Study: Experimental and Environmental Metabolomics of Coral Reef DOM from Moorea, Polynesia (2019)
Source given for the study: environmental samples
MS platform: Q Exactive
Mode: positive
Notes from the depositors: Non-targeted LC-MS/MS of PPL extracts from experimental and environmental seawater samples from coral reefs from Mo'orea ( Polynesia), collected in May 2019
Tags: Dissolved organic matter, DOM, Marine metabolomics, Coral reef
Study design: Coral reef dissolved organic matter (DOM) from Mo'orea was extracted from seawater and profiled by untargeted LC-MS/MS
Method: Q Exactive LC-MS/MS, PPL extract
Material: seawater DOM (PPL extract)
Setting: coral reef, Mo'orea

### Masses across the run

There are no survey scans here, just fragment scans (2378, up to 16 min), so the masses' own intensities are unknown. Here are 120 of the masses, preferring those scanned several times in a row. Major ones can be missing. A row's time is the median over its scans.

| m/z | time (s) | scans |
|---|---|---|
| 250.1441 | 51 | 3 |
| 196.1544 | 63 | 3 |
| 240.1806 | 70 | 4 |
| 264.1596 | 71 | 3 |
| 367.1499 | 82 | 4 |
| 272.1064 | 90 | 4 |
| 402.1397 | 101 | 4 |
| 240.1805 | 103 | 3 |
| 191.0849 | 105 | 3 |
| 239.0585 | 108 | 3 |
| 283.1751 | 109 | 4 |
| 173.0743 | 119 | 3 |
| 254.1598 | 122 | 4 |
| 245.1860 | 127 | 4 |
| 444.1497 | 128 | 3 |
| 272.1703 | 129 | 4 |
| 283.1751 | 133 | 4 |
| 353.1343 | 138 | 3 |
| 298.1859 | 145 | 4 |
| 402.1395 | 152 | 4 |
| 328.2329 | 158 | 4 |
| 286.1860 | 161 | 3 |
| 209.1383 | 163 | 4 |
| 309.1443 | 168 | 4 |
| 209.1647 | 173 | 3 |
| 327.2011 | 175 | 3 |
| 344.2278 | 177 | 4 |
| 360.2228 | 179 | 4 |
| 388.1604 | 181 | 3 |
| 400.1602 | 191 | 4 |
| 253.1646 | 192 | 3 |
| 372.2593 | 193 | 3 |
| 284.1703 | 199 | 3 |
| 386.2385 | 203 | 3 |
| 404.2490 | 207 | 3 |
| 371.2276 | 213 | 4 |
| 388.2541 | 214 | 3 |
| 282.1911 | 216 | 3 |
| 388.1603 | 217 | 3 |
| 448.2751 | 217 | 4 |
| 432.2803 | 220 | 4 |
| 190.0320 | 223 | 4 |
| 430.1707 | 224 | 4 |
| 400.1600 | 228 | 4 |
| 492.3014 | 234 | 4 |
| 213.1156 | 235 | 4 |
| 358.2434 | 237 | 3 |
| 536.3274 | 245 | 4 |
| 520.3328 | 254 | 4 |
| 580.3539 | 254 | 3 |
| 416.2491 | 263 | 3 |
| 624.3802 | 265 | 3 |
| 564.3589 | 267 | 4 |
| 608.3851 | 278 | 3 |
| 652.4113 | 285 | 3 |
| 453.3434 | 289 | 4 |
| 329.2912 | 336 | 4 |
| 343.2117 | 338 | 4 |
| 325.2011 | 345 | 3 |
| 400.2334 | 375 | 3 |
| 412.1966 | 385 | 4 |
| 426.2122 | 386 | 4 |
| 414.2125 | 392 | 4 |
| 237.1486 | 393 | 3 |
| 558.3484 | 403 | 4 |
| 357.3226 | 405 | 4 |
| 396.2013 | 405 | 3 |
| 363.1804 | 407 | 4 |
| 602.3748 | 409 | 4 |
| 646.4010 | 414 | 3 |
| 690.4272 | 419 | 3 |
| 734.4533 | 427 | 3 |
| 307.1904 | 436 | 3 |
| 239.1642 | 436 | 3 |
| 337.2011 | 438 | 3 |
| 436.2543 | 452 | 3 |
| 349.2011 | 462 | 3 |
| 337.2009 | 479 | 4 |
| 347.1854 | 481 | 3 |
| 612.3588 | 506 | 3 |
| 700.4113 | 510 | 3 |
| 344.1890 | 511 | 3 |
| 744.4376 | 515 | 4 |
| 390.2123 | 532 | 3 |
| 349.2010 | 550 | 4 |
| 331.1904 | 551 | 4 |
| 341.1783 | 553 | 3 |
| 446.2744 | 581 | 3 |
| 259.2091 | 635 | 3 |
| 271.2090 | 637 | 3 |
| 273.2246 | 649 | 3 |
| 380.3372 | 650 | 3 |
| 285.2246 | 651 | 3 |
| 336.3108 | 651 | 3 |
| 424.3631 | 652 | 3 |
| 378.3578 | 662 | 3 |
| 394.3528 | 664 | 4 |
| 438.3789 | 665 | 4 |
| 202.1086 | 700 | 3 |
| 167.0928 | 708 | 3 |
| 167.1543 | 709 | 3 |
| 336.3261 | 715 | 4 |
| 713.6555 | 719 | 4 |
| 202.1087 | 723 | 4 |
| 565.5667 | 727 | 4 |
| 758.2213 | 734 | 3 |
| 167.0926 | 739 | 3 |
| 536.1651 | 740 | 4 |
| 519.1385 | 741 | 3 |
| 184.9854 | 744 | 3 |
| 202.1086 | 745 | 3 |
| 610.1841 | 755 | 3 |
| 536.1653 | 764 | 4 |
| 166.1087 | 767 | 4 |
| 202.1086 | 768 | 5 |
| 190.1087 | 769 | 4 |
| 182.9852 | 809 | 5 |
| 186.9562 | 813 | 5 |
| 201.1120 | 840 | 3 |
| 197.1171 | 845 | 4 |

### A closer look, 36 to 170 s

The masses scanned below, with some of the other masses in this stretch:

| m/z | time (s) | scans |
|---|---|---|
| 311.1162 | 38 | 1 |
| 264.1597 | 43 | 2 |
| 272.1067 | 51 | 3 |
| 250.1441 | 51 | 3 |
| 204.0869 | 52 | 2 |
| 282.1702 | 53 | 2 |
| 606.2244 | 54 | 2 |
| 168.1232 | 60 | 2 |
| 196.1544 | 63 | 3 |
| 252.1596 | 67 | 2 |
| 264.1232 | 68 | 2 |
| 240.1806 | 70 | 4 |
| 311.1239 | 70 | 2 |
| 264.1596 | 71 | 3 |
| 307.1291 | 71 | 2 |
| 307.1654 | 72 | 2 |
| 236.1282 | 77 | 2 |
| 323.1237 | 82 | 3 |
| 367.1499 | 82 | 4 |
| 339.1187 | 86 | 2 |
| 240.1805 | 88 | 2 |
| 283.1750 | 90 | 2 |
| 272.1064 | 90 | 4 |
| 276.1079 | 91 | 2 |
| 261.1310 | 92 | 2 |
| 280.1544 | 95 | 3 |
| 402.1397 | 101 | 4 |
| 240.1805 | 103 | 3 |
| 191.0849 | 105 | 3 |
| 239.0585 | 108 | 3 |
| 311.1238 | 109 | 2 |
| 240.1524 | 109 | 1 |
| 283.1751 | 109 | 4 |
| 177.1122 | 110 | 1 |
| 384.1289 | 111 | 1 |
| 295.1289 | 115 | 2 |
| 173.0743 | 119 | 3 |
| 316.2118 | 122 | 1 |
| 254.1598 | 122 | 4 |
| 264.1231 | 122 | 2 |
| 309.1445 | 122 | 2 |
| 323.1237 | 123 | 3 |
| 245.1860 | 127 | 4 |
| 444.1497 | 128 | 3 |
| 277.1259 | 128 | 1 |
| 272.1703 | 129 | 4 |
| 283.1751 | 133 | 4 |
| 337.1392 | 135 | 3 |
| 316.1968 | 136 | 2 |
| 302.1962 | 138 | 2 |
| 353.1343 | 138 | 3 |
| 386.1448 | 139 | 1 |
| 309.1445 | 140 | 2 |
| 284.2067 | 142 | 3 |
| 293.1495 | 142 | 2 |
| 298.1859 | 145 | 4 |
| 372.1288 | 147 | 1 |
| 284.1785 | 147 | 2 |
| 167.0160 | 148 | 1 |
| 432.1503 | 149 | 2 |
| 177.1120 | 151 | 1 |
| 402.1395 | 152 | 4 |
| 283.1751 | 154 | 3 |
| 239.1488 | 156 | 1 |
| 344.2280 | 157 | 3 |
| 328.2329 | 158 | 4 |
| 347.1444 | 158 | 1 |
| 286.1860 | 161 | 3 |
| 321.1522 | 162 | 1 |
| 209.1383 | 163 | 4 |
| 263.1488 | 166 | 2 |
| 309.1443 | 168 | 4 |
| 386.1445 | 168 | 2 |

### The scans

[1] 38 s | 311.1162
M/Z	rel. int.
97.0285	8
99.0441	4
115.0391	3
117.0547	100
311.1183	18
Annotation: Composition C12H23O7S+; not identified further.
Peak assignments:
- 311.1183: C12H23O7S+ (precursor)
- 117.0547: C5H9O3+
- 99.0441: C5H7O2+
- 97.0285: C5H5O2+

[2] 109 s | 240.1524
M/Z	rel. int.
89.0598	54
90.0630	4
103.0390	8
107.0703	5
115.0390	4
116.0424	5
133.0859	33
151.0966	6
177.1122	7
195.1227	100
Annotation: [M+H]+ of C10H22O6, probably pentaethylene glycol, OCCOCCOCCOCCOCCO. Class: Organooxygen compounds. The selected precursor is its M+1 isotope peak.

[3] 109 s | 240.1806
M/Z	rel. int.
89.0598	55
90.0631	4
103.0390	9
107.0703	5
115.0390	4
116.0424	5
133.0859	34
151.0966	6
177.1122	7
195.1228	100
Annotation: [M+NH4]+ of C10H22O5, probably 3,6,9,12-Tetraoxatetradecan-1-ol, CCOCCOCCOCCOCCO. Class: Organooxygen compounds.
Peak assignments:
- 195.1228: C8H19O5+
- 177.1122: C8H17O4+
- 151.0966: C6H15O4+ (*OCCOCCOCCO)
- 107.0703: C4H11O3+ (*OCCOCCO)
- 103.0390: C4H7O3+
- 89.0598: C4H9O2+
Ranked candidates for C10H22O5 [M+NH4]+:
- 0.72 3,6,9,12-Tetraoxatetradecan-1-ol, CCOCCOCCOCCOCCO
- 0.28 other

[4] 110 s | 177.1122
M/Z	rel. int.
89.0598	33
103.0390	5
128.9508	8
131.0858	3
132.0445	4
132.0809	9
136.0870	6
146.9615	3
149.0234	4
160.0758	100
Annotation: C8H17O4+; most likely C8H16O4 as [M+H]+. No structure assigned. Much of the strong signal is not assigned to this ion.

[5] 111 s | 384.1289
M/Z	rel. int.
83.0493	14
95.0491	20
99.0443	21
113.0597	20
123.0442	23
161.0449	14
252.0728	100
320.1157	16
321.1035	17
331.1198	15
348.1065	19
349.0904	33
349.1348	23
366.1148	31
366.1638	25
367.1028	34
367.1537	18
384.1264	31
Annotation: Composition C17H22NO9+; not identified further. This ion alone may not settle the call.

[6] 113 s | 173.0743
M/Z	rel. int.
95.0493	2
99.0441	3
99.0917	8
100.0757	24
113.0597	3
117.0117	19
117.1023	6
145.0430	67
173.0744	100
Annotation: C7H13N2OS+; most likely C7H12N2OS as [M+H]+. No structure assigned.
Peak assignments:
- 173.0744: C7H13N2OS+ (precursor)
- 145.0430: C5H9N2OS+
- 117.0117: C3H5N2OS+
- 100.0757: C5H10NO+
- 99.0917: C5H11N2+

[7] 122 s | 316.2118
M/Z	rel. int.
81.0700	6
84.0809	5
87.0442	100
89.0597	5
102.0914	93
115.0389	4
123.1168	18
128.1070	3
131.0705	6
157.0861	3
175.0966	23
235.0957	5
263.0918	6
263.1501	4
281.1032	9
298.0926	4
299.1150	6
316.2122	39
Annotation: C16H30NO5+; most likely C16H29NO5 as [M+H]+. No structure assigned.
Peak assignments:
- 316.2122: C16H30NO5+ (precursor)
- 175.0966: C8H15O4+
- 131.0705: C6H11O3+
- 123.1168: C9H15+
- 115.0389: C5H7O3+
- 102.0914: C5H12NO+
- 89.0597: C4H9O2+
- 87.0442: C4H7O2+
- 84.0809: C5H10N+
- 81.0700: C6H9+
Ranked candidates for C16H29NO5 [M+H]+:
- 0.20 COC(=O)CCC(=O)OCCN1C(C)(C)CC(O)CC1(C)C
- 0.10 CC1(C)CC(OC(=O)CCCC(=O)O)CC(C)(C)N1CCO (in silico)
- 0.70 other

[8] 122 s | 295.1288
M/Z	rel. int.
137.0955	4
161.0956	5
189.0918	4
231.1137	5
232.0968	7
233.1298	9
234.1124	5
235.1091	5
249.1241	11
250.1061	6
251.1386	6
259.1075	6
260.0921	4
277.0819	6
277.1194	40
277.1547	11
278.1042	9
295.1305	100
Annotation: Composition C14H19N2O5+; not identified further.

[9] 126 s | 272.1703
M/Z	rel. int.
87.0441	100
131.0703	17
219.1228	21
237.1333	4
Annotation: C10H26NO7+; most likely C10H22O7 as [M+NH4]+. No structure assigned.
Peak assignments:
- 237.1333: C10H21O6+
- 219.1228: C10H19O5+
- 131.0703: C6H11O3+
- 87.0441: C4H7O2+

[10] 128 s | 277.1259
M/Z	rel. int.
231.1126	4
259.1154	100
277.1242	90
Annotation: Appears at about the same time as scan 9, and together they fit one molecule, C10H22O7, as [M+NH4]+ there and [M+Na]+ here. Going by this scan only: Mass differences fit H2O to 259.1154. Ranked ion formulas (unconfirmed): C16H21O2S+ 0.85. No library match.

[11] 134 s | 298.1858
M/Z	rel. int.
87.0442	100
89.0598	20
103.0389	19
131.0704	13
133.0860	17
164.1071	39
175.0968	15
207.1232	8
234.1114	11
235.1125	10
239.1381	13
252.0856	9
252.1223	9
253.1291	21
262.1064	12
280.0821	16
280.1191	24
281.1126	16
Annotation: Tentative composition C12H28NO7+.
Peak assignments:
- 253.1291: C10H21O7+
- 207.1232: C9H19O5+
- 164.1071: C10H14NO+
- 133.0860: C6H13O3+
- 131.0704: C6H11O3+
- 103.0389: C4H7O3+
- 89.0598: C4H9O2+
- 87.0442: C4H7O2+

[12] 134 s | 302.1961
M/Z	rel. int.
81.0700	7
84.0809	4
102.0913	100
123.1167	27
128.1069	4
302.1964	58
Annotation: [M+H]+ of C15H27NO5; a weak lead is CC1(C)CC(OC(=O)CCC(=O)O)CC(C)(C)N1CCO or something close to it.
Peak assignments:
- 302.1964: C15H28NO5+ (precursor)
- 123.1167: C9H15+
- 102.0913: C5H12NO+
- 84.0809: C5H10N+
- 81.0700: C6H9+
Ranked candidates for C15H27NO5 [M+H]+:
- 0.38 CC1(C)CC(OC(=O)CCC(=O)O)CC(C)(C)N1CCO
- 0.05 CC1(C)CC(O)CC(C)(C)N1CCOC(=O)CCC(=O)O
- 0.04 CCON1C(C)(C)CC(OC(=O)CCC(=O)O)CC1(C)C
- 0.03 CC(O)N1C(C)(C)CC(OC(=O)CCC(=O)O)CC1(C)C
- 0.50 other

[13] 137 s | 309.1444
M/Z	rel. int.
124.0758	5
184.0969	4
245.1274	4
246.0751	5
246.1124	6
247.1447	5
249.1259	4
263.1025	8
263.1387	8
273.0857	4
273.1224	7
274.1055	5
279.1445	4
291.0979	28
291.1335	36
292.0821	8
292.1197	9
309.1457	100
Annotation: Composition C15H21N2O5+; not identified further.

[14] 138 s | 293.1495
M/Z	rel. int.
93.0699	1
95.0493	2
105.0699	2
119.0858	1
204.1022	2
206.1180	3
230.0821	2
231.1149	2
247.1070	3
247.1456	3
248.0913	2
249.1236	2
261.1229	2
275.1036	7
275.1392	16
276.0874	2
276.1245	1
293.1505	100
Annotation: Tentative composition C15H21N2O4+.
Peak assignments:
- 293.1505: C15H21N2O4+ (precursor)
- 275.1392: C15H19N2O3+
- 261.1229: C14H17N2O3+
- 249.1236: C13H17N2O3+
- 248.0913: C13H14NO4+
- 247.1070: C13H15N2O3+
- 230.0821: C13H12NO3+
- 206.1180: C12H16NO2+
- 204.1022: C12H14NO2+
- 119.0858: C9H11+
- 105.0699: C8H9+
- 95.0493: C6H7O+
- 93.0699: C7H9+

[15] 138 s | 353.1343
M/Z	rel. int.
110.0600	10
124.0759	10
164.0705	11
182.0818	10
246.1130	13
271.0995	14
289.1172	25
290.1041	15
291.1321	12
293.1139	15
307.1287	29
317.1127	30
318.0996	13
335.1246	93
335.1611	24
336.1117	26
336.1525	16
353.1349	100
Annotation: Tentative composition C16H21N2O7+.
Peak assignments:
- 353.1349: C16H21N2O7+ (precursor)
- 335.1246: C16H19N2O6+
- 317.1127: C16H17N2O5+
- 307.1287: C15H19N2O5+
- 293.1139: C14H17N2O5+
- 246.1130: C14H16NO3+
- 182.0818: C9H12NO3+
- 164.0705: C9H10NO2+
- 124.0759: C7H10NO+
- 110.0600: C6H8NO+

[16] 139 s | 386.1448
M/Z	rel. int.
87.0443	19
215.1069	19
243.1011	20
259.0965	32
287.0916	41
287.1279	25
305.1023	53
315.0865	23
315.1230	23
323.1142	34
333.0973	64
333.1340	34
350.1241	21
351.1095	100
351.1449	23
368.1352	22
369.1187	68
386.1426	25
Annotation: Composition C17H24NO9+; not identified further.
Peak assignments:
- 386.1426: C17H24NO9+ (precursor)
- 369.1187: C17H21O9+
- 368.1352: C17H22NO8+
- 350.1241: C17H20NO7+
- 333.0973: C17H17O7+
- 315.0865: C17H15O6+
- 305.1023: C16H17O6+
- 287.0916: C16H15O5+
- 259.0965: C15H15O4+
- 243.1011: C15H15O3+
- 215.1069: C14H15O2+
- 87.0443: C4H7O2+

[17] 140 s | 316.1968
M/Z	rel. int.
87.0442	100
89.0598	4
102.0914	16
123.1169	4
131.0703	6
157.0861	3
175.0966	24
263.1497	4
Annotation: Tentative composition C12H30NO8+.
Peak assignments:
- 263.1497: C12H23O6+
- 131.0703: C6H11O3+
- 87.0442: C4H7O2+

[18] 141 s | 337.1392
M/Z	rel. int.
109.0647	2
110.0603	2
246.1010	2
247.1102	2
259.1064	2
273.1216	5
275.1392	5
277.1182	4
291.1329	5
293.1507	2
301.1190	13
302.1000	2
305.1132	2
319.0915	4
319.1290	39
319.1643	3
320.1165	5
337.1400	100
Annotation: C16H21N2O6+; most likely C16H20N2O6 as [M+H]+. No structure assigned.
Peak assignments:
- 337.1400: C16H21N2O6+ (precursor)
- 319.1290: C16H19N2O5+
- 305.1132: C15H17N2O5+
- 301.1190: C16H17N2O4+
- 277.1182: C14H17N2O4+
- 275.1392: C15H19N2O3+
- 273.1216: C12H19NO6+•
- 110.0603: C6H8NO+
- 109.0647: C7H9O+

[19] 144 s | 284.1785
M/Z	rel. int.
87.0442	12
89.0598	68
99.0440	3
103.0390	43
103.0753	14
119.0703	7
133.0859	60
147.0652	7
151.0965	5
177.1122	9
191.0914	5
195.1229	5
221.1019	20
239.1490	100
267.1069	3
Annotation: [M+H]+ of C12H26O7, probably Hexaethylene glycol, OCCOCCOCCOCCOCCOCCO. The selected precursor is its M+1 isotope peak.

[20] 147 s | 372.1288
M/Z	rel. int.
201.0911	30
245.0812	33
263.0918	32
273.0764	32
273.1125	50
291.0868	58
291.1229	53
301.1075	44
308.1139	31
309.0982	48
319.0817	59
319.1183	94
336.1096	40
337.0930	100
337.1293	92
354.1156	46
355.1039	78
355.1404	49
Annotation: Composition C16H22NO9+; not identified further.

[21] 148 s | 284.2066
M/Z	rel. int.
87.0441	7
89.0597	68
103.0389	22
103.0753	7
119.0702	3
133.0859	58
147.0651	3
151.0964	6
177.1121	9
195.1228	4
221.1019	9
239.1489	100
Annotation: C12H30NO6+; most likely C12H26O6 as [M+NH4]+. No structure assigned.
Peak assignments:
- 239.1489: C10H23O6+
- 195.1228: C8H19O5+
- 151.0964: C6H15O4+
- 133.0859: C6H13O3+
- 103.0753: C5H11O2+
- 103.0389: C4H7O3+
- 89.0597: C4H9O2+
- 87.0441: C4H7O2+

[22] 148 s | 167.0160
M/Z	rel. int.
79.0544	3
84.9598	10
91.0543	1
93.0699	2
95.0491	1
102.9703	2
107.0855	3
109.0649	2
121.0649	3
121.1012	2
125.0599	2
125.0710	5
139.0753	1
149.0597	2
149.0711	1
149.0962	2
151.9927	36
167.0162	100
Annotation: By mass alone: 79.0544 C6H7+. Ranked ion formulas (unconfirmed): C8H7O2S+ 0.41. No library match.

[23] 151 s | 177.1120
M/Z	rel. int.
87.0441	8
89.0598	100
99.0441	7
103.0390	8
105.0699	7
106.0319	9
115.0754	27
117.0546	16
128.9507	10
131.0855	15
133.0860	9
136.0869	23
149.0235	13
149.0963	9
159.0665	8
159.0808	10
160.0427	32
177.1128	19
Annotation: Composition C8H17O4+; not identified further.
Peak assignments:
- 177.1128: C8H17O4+ (precursor)
- 133.0860: C6H13O3+
- 117.0546: C5H9O3+
- 115.0754: C6H11O2+
- 105.0699: C8H9+
- 103.0390: C4H7O3+
- 99.0441: C5H7O2+
- 89.0598: C4H9O2+
- 87.0441: C4H7O2+

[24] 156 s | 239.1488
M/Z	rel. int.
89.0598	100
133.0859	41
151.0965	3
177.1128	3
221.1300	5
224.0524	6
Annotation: [M+H]+ of C10H22O6, probably pentaethylene glycol, OCCOCCOCCOCCOCCO. Class: Organooxygen compounds.
Peak assignments:
- 133.0859: C6H13O3+ (*CCOCCOCCO)
- 89.0598: C4H9O2+ (*CCOCCO)
Ranked candidates for C10H22O6 [M+H]+:
- 0.83 pentaethylene glycol, OCCOCCOCCOCCOCCO
- 0.17 other

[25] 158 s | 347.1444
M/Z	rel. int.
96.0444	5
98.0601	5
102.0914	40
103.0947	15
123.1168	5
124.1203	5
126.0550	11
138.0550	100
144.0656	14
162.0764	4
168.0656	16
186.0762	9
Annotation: C14H23N2O8+; most likely C14H22N2O8 as [M+H]+. No structure assigned. Class: Organooxygen compounds.
Peak assignments:
- 186.0762: C8H12NO4+
- 168.0656: C8H10NO3+
- 162.0764: C6H12NO4+
- 144.0656: C6H10NO3+
- 138.0550: C7H8NO2+
- 126.0550: C6H8NO2+
- 123.1168: C9H15+
- 102.0914: C5H12NO+
- 98.0601: C5H8NO+
- 96.0444: C5H6NO+
Ranked candidates:
- 0.18 (NAM)-A, CC(=O)NC1C(O)OC(CO)C(O)C1OC(C)C(=O)NC(C)C(=O)O as [M+H-H2O]+
- 0.03 (anNAM)-A, CC(=O)NC1C2OCC(O2)C(O)C1OC(C)C(=O)NC(C)C(=O)O as [M+H]+ (in silico)
- 0.79 other

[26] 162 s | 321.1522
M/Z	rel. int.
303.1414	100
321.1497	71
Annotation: Mass differences fit H2O to 303.1414. Ranked ion formulas (unconfirmed): C18H25O3S+ 0.75. The first would be C18H24O3S as [M+H]+. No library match.

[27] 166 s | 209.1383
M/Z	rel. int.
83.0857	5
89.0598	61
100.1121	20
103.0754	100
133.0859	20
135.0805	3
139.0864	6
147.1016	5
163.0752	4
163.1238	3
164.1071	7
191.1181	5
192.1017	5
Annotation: [M+H]+ of C9H20O5; best candidate, uncertain: COCCOCCOCCOCCO.
Peak assignments:
- 147.1016: C7H15O3+
- 133.0859: C6H13O3+
- 103.0754: C5H11O2+
- 89.0598: C4H9O2+
- 83.0857: C6H11+
Ranked candidates for C9H20O5 [M+H]+:
- 0.57 COCCOCCOCCOCCO
- 0.43 other

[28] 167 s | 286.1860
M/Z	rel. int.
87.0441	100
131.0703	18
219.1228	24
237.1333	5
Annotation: C11H28NO7+; most likely C11H24O7 as [M+NH4]+. No structure assigned.
Peak assignments:
- 237.1333: C10H21O6+
- 219.1228: C10H19O5+
- 131.0703: C6H11O3+
- 87.0441: C4H7O2+
Ranked candidates for C11H24O7 [M+NH4]+:
- 0.15 COC(O)COCCOCCOCCOCCO
- 0.85 other

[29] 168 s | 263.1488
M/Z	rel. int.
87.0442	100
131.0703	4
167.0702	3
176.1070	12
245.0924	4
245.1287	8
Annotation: C12H23O6+; most likely C12H22O6 as [M+H]+. No structure assigned.
Peak assignments:
- 87.0442: C4H7O2+

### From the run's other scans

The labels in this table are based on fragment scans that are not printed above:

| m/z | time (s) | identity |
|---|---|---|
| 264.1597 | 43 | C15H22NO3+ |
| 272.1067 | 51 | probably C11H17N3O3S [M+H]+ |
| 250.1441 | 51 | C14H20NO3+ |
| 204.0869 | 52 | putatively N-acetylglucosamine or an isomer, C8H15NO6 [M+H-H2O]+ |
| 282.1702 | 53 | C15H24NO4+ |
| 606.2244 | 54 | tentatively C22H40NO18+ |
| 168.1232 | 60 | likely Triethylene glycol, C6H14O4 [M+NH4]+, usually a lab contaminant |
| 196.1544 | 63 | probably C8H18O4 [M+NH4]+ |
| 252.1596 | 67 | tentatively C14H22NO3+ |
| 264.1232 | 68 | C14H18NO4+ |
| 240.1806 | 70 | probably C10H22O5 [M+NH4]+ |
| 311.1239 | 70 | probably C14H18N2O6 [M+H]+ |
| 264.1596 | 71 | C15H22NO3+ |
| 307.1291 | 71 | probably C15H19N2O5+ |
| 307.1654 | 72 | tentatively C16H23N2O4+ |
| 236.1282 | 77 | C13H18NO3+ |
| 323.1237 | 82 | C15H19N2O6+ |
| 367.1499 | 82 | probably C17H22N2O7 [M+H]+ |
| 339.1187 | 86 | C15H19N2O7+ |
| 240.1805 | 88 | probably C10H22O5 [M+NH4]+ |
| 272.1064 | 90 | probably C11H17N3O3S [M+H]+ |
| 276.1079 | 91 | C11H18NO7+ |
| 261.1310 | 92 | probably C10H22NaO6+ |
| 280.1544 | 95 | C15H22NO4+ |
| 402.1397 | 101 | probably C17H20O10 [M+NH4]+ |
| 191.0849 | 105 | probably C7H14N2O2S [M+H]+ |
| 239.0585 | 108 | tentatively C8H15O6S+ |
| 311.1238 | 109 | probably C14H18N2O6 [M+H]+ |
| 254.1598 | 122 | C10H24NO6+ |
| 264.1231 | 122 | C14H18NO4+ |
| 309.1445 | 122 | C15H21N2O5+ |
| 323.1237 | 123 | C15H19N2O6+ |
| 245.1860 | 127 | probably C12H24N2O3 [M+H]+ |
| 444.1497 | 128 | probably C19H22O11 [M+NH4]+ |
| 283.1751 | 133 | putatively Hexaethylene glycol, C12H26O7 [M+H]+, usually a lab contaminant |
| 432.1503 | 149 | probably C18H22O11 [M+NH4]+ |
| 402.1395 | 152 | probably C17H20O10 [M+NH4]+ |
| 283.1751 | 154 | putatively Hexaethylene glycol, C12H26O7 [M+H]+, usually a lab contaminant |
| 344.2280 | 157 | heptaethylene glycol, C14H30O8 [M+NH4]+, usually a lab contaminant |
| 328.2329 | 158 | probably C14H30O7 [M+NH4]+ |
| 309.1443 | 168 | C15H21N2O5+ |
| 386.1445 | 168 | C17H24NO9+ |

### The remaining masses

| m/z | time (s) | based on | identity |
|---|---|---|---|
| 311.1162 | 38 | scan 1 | C12H23O7S+ |
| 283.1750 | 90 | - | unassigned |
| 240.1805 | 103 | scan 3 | likely 3,6,9,12-Tetraoxatetradecan-1-ol, C10H22O5 [M+NH4]+, usually a lab contaminant |
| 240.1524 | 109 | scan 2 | perhaps an isotope peak of C10H23O6+ |
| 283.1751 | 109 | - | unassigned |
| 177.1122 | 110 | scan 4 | probably C8H16O4 [M+H]+ (the spectrum may be mixed) |
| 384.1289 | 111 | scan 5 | probably C17H22NO9+ |
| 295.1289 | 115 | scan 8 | probably C14H19N2O5+ |
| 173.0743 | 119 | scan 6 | probably C7H12N2OS [M+H]+ |
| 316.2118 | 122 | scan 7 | probably C16H29NO5 [M+H]+ |
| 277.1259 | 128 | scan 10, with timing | probably [M+Na]+ of the molecule that gives 272.1703 (C10H22O7), in a PEG-type series, so probably a contaminant |
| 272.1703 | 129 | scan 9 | probably C10H22O7 [M+NH4]+, in a PEG-type series, so probably a contaminant |
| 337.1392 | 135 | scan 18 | probably C16H20N2O6 [M+H]+ |
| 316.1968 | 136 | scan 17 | tentatively C12H30NO8+, in a PEG-type series, so probably a contaminant |
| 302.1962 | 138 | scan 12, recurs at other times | tentatively CC1(C)CC(OC(=O)CCC(=O)O)CC(C)(C)N1CCO or an isomer, C15H27NO5 [M+H]+, usually a lab contaminant (perhaps background, or a peak's tail) |
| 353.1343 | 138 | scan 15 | tentatively C16H21N2O7+ |
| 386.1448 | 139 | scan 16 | C17H24NO9+ |
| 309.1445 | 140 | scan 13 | probably C15H21N2O5+ |
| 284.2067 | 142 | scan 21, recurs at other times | probably C12H26O6 [M+NH4]+ (perhaps background, or a peak's tail) |
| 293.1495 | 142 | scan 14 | tentatively C15H21N2O4+ |
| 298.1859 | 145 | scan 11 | tentatively C12H28NO7+ |
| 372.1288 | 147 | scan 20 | probably C16H22NO9+ |
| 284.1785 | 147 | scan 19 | perhaps an isotope peak of C12H27O7+ |
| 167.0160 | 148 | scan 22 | unassigned |
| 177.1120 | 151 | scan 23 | C8H17O4+ |
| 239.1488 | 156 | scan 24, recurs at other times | likely pentaethylene glycol, C10H22O6 [M+H]+, usually a lab contaminant (perhaps background, or a peak's tail) |
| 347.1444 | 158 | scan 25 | probably C14H22N2O8 [M+H]+ |
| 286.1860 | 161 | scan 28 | probably C11H24O7 [M+NH4]+ |
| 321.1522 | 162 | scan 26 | unassigned |
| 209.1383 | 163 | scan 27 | tentatively COCCOCCOCCOCCO, C9H20O5 [M+H]+, usually a lab contaminant |
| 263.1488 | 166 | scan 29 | probably C12H22O6 [M+H]+ |

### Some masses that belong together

- At 129 s, 2 masses probably come from one molecule, C10H22O7, in a PEG-type series, so probably a contaminant: 272.1703 [M+NH4]+ and 277.1259 [M+Na]+.